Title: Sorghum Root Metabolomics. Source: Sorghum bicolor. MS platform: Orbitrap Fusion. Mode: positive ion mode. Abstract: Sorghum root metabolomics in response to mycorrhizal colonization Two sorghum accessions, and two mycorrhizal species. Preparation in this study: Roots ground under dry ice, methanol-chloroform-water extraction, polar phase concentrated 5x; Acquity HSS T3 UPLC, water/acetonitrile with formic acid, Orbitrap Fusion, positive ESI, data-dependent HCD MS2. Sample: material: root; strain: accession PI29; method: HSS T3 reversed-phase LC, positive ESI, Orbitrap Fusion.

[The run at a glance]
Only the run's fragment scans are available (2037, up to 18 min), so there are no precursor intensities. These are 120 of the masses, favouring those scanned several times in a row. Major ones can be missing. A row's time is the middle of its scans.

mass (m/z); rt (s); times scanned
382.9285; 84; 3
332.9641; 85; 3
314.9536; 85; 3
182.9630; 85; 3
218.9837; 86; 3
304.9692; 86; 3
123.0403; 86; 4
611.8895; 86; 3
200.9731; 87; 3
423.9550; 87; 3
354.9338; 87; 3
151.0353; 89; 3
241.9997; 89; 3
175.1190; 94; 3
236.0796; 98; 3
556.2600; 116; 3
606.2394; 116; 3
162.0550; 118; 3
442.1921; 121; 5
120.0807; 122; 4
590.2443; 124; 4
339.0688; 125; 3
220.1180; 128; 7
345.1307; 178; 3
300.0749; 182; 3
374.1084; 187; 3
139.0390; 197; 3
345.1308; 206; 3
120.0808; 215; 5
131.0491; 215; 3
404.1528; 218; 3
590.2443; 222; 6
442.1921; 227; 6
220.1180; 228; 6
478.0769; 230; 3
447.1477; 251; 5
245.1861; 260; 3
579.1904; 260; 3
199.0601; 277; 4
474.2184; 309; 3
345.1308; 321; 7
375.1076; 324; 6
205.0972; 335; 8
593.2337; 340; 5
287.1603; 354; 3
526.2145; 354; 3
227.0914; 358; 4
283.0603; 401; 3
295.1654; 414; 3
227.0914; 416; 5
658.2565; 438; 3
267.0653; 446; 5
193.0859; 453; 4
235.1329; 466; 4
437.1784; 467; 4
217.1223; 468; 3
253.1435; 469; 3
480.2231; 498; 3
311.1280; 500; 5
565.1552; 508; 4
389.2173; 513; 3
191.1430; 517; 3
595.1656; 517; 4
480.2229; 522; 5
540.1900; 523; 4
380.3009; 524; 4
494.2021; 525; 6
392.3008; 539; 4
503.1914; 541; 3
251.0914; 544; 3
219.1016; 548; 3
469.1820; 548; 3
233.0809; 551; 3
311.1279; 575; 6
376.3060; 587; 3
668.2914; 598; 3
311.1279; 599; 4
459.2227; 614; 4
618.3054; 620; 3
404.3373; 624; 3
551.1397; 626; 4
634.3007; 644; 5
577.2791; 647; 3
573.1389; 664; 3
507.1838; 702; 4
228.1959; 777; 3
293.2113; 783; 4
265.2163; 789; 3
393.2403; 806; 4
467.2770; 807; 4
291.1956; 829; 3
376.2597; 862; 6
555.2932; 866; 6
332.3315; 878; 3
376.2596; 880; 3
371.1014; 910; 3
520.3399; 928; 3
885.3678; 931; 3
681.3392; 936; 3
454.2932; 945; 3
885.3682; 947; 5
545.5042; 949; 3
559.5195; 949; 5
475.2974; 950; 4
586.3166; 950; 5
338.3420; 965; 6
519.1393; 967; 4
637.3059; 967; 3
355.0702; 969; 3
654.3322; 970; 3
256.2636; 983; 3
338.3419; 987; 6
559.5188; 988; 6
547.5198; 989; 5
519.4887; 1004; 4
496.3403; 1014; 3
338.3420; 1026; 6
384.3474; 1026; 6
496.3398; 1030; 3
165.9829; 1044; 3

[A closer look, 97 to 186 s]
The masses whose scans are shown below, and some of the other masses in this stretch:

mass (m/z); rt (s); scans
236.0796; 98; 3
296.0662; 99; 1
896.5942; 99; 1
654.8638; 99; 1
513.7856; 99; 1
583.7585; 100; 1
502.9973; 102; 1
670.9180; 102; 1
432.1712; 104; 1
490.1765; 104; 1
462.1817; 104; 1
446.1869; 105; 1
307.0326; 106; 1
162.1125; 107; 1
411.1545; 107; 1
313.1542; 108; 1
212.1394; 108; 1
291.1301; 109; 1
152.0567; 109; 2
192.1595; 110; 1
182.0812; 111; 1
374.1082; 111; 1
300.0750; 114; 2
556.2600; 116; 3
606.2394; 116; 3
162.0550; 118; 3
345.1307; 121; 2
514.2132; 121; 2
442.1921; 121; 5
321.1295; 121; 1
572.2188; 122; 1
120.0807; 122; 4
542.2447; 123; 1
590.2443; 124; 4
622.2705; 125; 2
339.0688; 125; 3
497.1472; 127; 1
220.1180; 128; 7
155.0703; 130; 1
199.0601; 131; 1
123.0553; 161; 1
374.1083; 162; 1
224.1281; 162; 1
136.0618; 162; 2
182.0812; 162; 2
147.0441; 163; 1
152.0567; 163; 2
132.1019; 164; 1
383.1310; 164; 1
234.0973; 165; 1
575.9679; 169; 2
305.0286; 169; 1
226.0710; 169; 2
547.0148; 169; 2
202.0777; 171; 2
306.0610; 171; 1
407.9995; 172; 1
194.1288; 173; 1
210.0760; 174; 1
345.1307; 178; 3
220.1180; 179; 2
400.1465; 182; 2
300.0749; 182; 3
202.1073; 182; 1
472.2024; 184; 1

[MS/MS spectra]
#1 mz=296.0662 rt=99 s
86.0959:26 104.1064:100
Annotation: Likely Glycero-3-phosphocholine, C[N+](C)(C)CCOP(=O)([O-])OCC(O)CO (C8H20NO6P, [M+K]+). Confidence 0.86. Class: Glycerophospholipids.
Peaks: 104.1064 = C5H14NO+ choline; 86.0959 = C5H12N+
Candidates for C8H20NO6P [M+K]+, with the chance of each: 0.86 Glycero-3-phosphocholine, C[N+](C)(C)CCOP(=O)([O-])OCC(O)CO; 0.14 none of these

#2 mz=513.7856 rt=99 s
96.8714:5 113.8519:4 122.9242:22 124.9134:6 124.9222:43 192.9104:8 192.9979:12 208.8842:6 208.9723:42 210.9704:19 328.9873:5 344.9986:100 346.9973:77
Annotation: Reads as inorganic or metal-containing ion. This scan alone may not settle the call. Confidence 0.73.

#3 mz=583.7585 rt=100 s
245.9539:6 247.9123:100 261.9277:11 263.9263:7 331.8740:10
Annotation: Reads as inorganic or metal-containing ion. Confidence 0.65.

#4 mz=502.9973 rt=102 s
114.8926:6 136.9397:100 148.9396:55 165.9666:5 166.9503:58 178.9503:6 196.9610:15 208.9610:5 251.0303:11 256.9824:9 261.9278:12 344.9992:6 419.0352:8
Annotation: Reads as inorganic or metal-containing ion. Confidence 0.65.

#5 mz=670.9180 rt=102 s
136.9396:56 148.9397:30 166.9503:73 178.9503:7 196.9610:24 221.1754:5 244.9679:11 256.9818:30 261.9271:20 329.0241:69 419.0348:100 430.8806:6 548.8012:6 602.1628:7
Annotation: Reads as inorganic or metal-containing ion. Confidence 0.65.

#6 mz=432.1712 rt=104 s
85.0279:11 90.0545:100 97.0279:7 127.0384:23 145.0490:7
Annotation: Best ion formula, uncertain: C15H30NO13+. This ion alone may not settle the call. Confidence 0.75.
Peaks: 145.0490 = C6H9O4+; 127.0384 = C6H7O3+; 97.0279 = C5H5O2+; 90.0545 = C3H8NO2+; 85.0279 = C4H5O2+

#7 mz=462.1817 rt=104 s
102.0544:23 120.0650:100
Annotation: Candidate ion formulas, none certain: C16H32NO14+ 0.77; C29H24N3O3+ 0.21. Small ions: 120.0650 C4H10NO3+, 102.0544 C4H8NO2+.

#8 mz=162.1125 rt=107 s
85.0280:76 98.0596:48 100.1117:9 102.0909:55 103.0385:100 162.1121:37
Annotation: Ion formula C7H16NO3+; adduct and structure open. Confidence 1.00.
Peaks: 162.1121 = precursor; 103.0385 = C4H7O3+ loss of C3H9N; 102.0909 = C5H12NO+ loss of C2H4O2; 100.1117 = C6H14N+ loss of CH2O3; 98.0596 = C5H8NO+; 85.0280 = C4H5O2+

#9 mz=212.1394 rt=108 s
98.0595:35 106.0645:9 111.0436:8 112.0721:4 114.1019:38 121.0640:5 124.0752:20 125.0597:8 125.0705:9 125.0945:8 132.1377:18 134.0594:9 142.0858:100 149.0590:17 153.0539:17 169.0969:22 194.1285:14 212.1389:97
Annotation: Ion formula C10H18N3O2+; adduct and structure open. Confidence 0.99.
Peaks: 212.1389 = precursor; 194.1285 = C10H16N3O+ loss of H2O; 169.0969 = C8H13N2O2+ loss of C2H5N; 142.0858 = C7H12NO2+ loss of C3H6N2; 134.0594 = C8H8NO+; 125.0705 = C6H9N2O+ loss of C4H9NO; 125.0597 = C7H9O2+ loss of C3H9N3; 124.0752 = C7H10NO+ loss of C3H8N2O; 121.0640 = C8H9O+ loss of C2H9N3O; 114.1019 = C5H12N3+ loss of C5H6O2; 111.0436 = C6H7O2+ loss of C4H11N3; 106.0645 = C7H8N+ loss of C3H10N2O2; 98.0595 = C5H8NO+ loss of C5H10N2O

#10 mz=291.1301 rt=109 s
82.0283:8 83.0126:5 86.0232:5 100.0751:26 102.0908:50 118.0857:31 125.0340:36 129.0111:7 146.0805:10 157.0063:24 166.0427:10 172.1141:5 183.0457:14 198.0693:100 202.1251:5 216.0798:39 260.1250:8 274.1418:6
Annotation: Ion formula C10H19N4O6+; adduct and structure open. This scan alone may not settle the call. Much of the strong signal is not assigned to this ion.

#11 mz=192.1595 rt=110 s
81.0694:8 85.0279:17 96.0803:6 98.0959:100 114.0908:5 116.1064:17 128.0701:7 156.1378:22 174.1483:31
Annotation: [M+H]+ of C9H21NO3. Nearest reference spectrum Triisopropanolamine, CC(O)CN(CC(C)O)CC(C)O; the fit is partial, so an isomer is as likely.
Peaks: 174.1483 = C9H20NO2+ loss of H2O; 156.1378 = C9H18NO+ loss of 2 H2O; 116.1064 = C6H14NO+ loss of C3H8O2; 114.0908 = C6H12NO+; 98.0959 = C6H12N+; 96.0803 = C6H10N+; 81.0694 = C6H9+

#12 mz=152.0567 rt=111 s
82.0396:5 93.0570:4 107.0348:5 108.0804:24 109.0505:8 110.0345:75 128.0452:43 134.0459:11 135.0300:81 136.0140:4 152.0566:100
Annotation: guanine, C5H5N5O, [M+H]+, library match (level 2). SMILES Nc1nc(=O)c2[nH]cnc2[nH]1 Regioisomers cannot be ruled out by MS2.
Peaks: 152.0566 = precursor; 135.0300 = C5H3N4O+ loss of NH3; 134.0459 = C5H4N5+ loss of H2O; 110.0345 = C4H4N3O+ loss of CH2N2; 109.0505 = C4H5N4+ loss of HNCO

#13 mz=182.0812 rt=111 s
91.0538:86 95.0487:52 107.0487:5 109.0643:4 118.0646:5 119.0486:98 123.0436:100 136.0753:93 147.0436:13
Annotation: Neutral formula C9H11NO3 ([M+H]+); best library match Tyrosine, SMILES NC(Cc1ccc(O)cc1)C(=O)O.
Peaks: 147.0436 = C9H7O2+ loss of H2O + NH3; 136.0753 = C8H10NO+ tyrosine immonium; 123.0436 = C7H7O2+ loss of C2H5NO; 119.0486 = C8H7O+ loss of CH5NO2; 118.0646 = C8H8N+ loss of CH2O2 + H2O; 95.0487 = C6H7O+ (piece *c1ccc(O)cc1); 91.0538 = C7H7+ benzyl/tropylium

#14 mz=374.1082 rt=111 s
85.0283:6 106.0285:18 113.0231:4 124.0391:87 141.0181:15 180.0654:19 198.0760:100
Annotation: Ion C15H20NO10+, likely [M+H]+ of C15H19NO10; structure open. Confidence 0.97.
Peaks: 198.0760 = C9H12NO4+ loss of C6H8O6; 180.0654 = C9H10NO3+ loss of C6H10O7; 141.0181 = C6H5O4+; 124.0391 = C6H6NO2+; 113.0231 = C5H5O3+; 106.0285 = C6H4NO+; 85.0283 = C4H5O2+
Candidates for C15H19NO10 [M+H]+, with the chance of each: 0.15 O=C(OCC(O)COC1OC(C(=O)O)C(O)C(O)C1O)c1cccnc1 (in silico); 0.06 O=C(OCC(CO)OC1OC(C(=O)O)C(O)C(O)C1O)c1cccnc1 (in silico); 0.79 none of these

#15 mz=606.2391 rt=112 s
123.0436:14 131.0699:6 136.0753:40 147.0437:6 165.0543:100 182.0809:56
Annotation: Best ion formula, uncertain: C26H40NO15+. Confidence 0.79.
Peaks: 182.0809 = C9H12NO3+; 165.0543 = C9H9O3+; 147.0437 = C9H7O2+; 136.0753 = C8H10NO+; 131.0699 = C6H11O3+; 123.0436 = C7H7O2+

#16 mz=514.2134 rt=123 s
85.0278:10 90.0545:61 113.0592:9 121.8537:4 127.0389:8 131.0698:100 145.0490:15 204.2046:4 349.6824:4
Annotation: Best ion formula, uncertain: C20H36NO14+. Confidence 0.67.
Peaks: 145.0490 = C6H9O4+; 131.0698 = C6H11O3+; 127.0389 = C6H7O3+; 113.0592 = C6H9O2+; 90.0545 = C3H8NO2+; 85.0278 = C4H5O2+

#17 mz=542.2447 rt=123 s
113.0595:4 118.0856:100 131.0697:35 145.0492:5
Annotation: Best ion formula, uncertain: C22H40NO14+. Confidence 0.53.
Peaks: 145.0492 = C6H9O4+; 131.0697 = C6H11O3+; 118.0856 = C5H12NO2+; 113.0595 = C6H9O2+

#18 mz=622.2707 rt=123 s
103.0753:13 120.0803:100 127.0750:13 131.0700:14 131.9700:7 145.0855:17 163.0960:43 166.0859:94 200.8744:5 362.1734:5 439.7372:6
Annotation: Formula only (level 4): ion C27H44NO15+; adduct uncertain.
Peaks: 166.0859 = C9H12NO2+; 163.0960 = C7H15O4+; 145.0855 = C7H13O3+; 131.0700 = C6H11O3+; 127.0750 = C7H11O2+; 103.0753 = C5H11O2+

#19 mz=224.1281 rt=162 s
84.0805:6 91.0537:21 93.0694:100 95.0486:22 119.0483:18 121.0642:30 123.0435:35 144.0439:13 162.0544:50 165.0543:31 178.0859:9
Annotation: Ion formula C12H18NO3+; adduct and structure open. Confidence 0.97.
Peaks: 178.0859 = C10H12NO2+ loss of C2H6O; 165.0543 = C9H9O3+ loss of C3H9N; 162.0544 = C9H8NO2+; 144.0439 = C9H6NO+; 123.0435 = C7H7O2+ loss of C5H11NO; 121.0642 = C8H9O+ loss of C4H9NO2; 119.0483 = C8H7O+ loss of C4H11NO2; 95.0486 = C6H7O+ loss of C6H11NO2; 93.0694 = C7H9+ loss of C5H9NO3; 91.0537 = C7H7+ loss of C5H11NO3; 84.0805 = C5H10N+ loss of C7H8O3

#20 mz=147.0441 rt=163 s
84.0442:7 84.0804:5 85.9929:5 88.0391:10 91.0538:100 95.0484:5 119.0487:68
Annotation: Ion formula C9H7O2+; adduct and structure open. May be an in-source fragment. Confidence 1.00.
Peaks: 119.0487 = C8H7O+ loss of CO; 91.0538 = C7H7+ loss of C2O2

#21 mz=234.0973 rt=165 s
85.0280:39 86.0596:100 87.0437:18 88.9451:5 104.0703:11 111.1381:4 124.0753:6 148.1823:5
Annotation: Ion C9H16NO6+, likely [M+H]+ of C9H15NO6; structure open. Confidence 0.98.
Peaks: 124.0753 = C7H10NO+ loss of C2H6O5; 104.0703 = C4H10NO2+ loss of C5H6O4; 87.0437 = C4H7O2+ loss of C5H9NO4; 86.0596 = C4H8NO+ loss of C5H8O5; 85.0280 = C4H5O2+ loss of C5H11NO4
Candidates for C9H15NO6 [M+H]+, with the chance of each: 0.14 O=C(O)CCCNC(=O)CCC(O)C(=O)O (in silico); 0.03 O=C(O)CCCNC(=O)C(O)CCC(=O)O (in silico); 0.83 none of these

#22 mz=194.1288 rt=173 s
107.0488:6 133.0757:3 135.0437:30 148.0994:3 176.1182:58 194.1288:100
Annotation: Ion formula C10H16N3O+; adduct and structure open. Confidence 0.98.
Peaks: 194.1288 = precursor; 176.1182 = C10H14N3+ loss of H2O; 133.0757 = C8H9N2+ loss of C2H7NO; 107.0488 = C7H7O+ loss of C3H9N3

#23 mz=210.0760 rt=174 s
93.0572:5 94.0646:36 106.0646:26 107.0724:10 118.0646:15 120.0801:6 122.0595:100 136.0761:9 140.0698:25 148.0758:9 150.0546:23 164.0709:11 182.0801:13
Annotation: Ion C10H12NO4+, likely [M+H]+ of C10H11NO4; structure open. Confidence 0.96.
Peaks: 182.0801 = C9H12NO3+ loss of CO; 164.0709 = C9H10NO2+ loss of CH2O2; 150.0546 = C8H8NO2+ loss of C2H4O2; 148.0758 = C9H10NO+ loss of CH2O3; 140.0698 = C7H10NO2+ loss of C3H2O2; 136.0761 = C8H10NO+ loss of C2H2O3; 122.0595 = C7H8NO+ loss of C3H4O3; 120.0801 = C8H10N+ loss of C2H2O4; 118.0646 = C8H8N+ loss of C2H4O4; 106.0646 = C7H8N+ loss of C3H4O4; 94.0646 = C6H8N+ loss of C4H4O4

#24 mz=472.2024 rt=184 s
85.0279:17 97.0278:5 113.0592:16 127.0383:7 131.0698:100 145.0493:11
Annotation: Ion C18H34NO13+, likely [M+NH4]+ of C18H30O13; structure open. Confidence 0.99.
Peaks: 145.0493 = C6H9O4+; 131.0698 = C6H11O3+; 127.0383 = C6H7O3+; 113.0592 = C6H9O2+; 97.0278 = C5H5O2+; 85.0279 = C4H5O2+

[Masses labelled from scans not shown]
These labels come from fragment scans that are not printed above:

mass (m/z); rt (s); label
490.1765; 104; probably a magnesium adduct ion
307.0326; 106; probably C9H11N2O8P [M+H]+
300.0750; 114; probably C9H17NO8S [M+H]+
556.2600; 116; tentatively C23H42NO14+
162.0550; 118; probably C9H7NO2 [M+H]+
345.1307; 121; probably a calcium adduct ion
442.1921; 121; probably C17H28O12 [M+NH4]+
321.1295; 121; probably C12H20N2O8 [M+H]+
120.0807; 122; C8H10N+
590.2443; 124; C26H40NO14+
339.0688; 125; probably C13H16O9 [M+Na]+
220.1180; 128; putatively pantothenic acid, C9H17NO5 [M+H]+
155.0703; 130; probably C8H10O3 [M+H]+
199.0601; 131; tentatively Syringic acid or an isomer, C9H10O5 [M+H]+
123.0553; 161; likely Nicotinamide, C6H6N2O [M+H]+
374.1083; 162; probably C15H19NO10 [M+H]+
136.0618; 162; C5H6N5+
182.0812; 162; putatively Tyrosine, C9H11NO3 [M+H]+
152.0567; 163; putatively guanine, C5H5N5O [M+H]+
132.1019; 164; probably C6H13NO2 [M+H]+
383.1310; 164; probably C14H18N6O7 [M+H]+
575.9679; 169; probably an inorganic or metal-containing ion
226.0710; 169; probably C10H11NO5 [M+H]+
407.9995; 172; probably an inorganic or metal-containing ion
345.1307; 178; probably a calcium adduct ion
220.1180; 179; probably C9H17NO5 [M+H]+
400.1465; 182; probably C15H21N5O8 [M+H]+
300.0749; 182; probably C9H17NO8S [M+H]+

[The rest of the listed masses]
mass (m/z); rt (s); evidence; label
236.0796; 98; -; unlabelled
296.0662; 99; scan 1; likely Glycero-3-phosphocholine, C8H20NO6P [M+K]+
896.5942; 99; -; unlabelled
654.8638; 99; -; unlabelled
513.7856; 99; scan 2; probably an inorganic or metal-containing ion
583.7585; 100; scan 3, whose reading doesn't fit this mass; unlabelled
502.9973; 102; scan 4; probably an inorganic or metal-containing ion
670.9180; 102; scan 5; probably an inorganic or metal-containing ion
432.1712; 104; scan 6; tentatively C15H30NO13+
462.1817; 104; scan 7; unlabelled
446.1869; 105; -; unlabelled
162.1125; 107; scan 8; C7H16NO3+
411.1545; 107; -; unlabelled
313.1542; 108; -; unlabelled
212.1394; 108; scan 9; C10H18N3O2+
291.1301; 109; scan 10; probably C10H19N4O6+ (the spectrum may be mixed)
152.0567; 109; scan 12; putatively guanine, C5H5N5O [M+H]+
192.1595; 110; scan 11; tentatively Triisopropanolamine or an isomer, C9H21NO3 [M+H]+, usually a lab contaminant
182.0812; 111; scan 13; putatively Tyrosine, C9H11NO3 [M+H]+
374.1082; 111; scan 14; probably C15H19NO10 [M+H]+
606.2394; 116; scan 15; tentatively C26H40NO15+
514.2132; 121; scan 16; tentatively C20H36NO14+
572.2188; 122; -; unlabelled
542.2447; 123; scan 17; tentatively C22H40NO14+
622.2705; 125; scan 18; C27H44NO15+
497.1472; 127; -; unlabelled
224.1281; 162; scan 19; C12H18NO3+
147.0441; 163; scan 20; C9H7O2+
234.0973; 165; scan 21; probably C9H15NO6 [M+H]+
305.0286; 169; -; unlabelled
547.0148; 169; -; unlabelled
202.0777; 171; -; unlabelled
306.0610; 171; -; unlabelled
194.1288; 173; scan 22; C10H16N3O+
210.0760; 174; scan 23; probably C10H11NO4 [M+H]+
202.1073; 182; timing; probably [M+H-H2O]+ of the molecule that gives 220.1180 (C9H17NO5)
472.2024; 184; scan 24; probably C18H30O13 [M+NH4]+

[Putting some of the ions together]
- At 179 s, 2 masses probably come from one molecule, C9H17NO5: 220.1180 [M+H]+ and 202.1073 [M+H-H2O]+.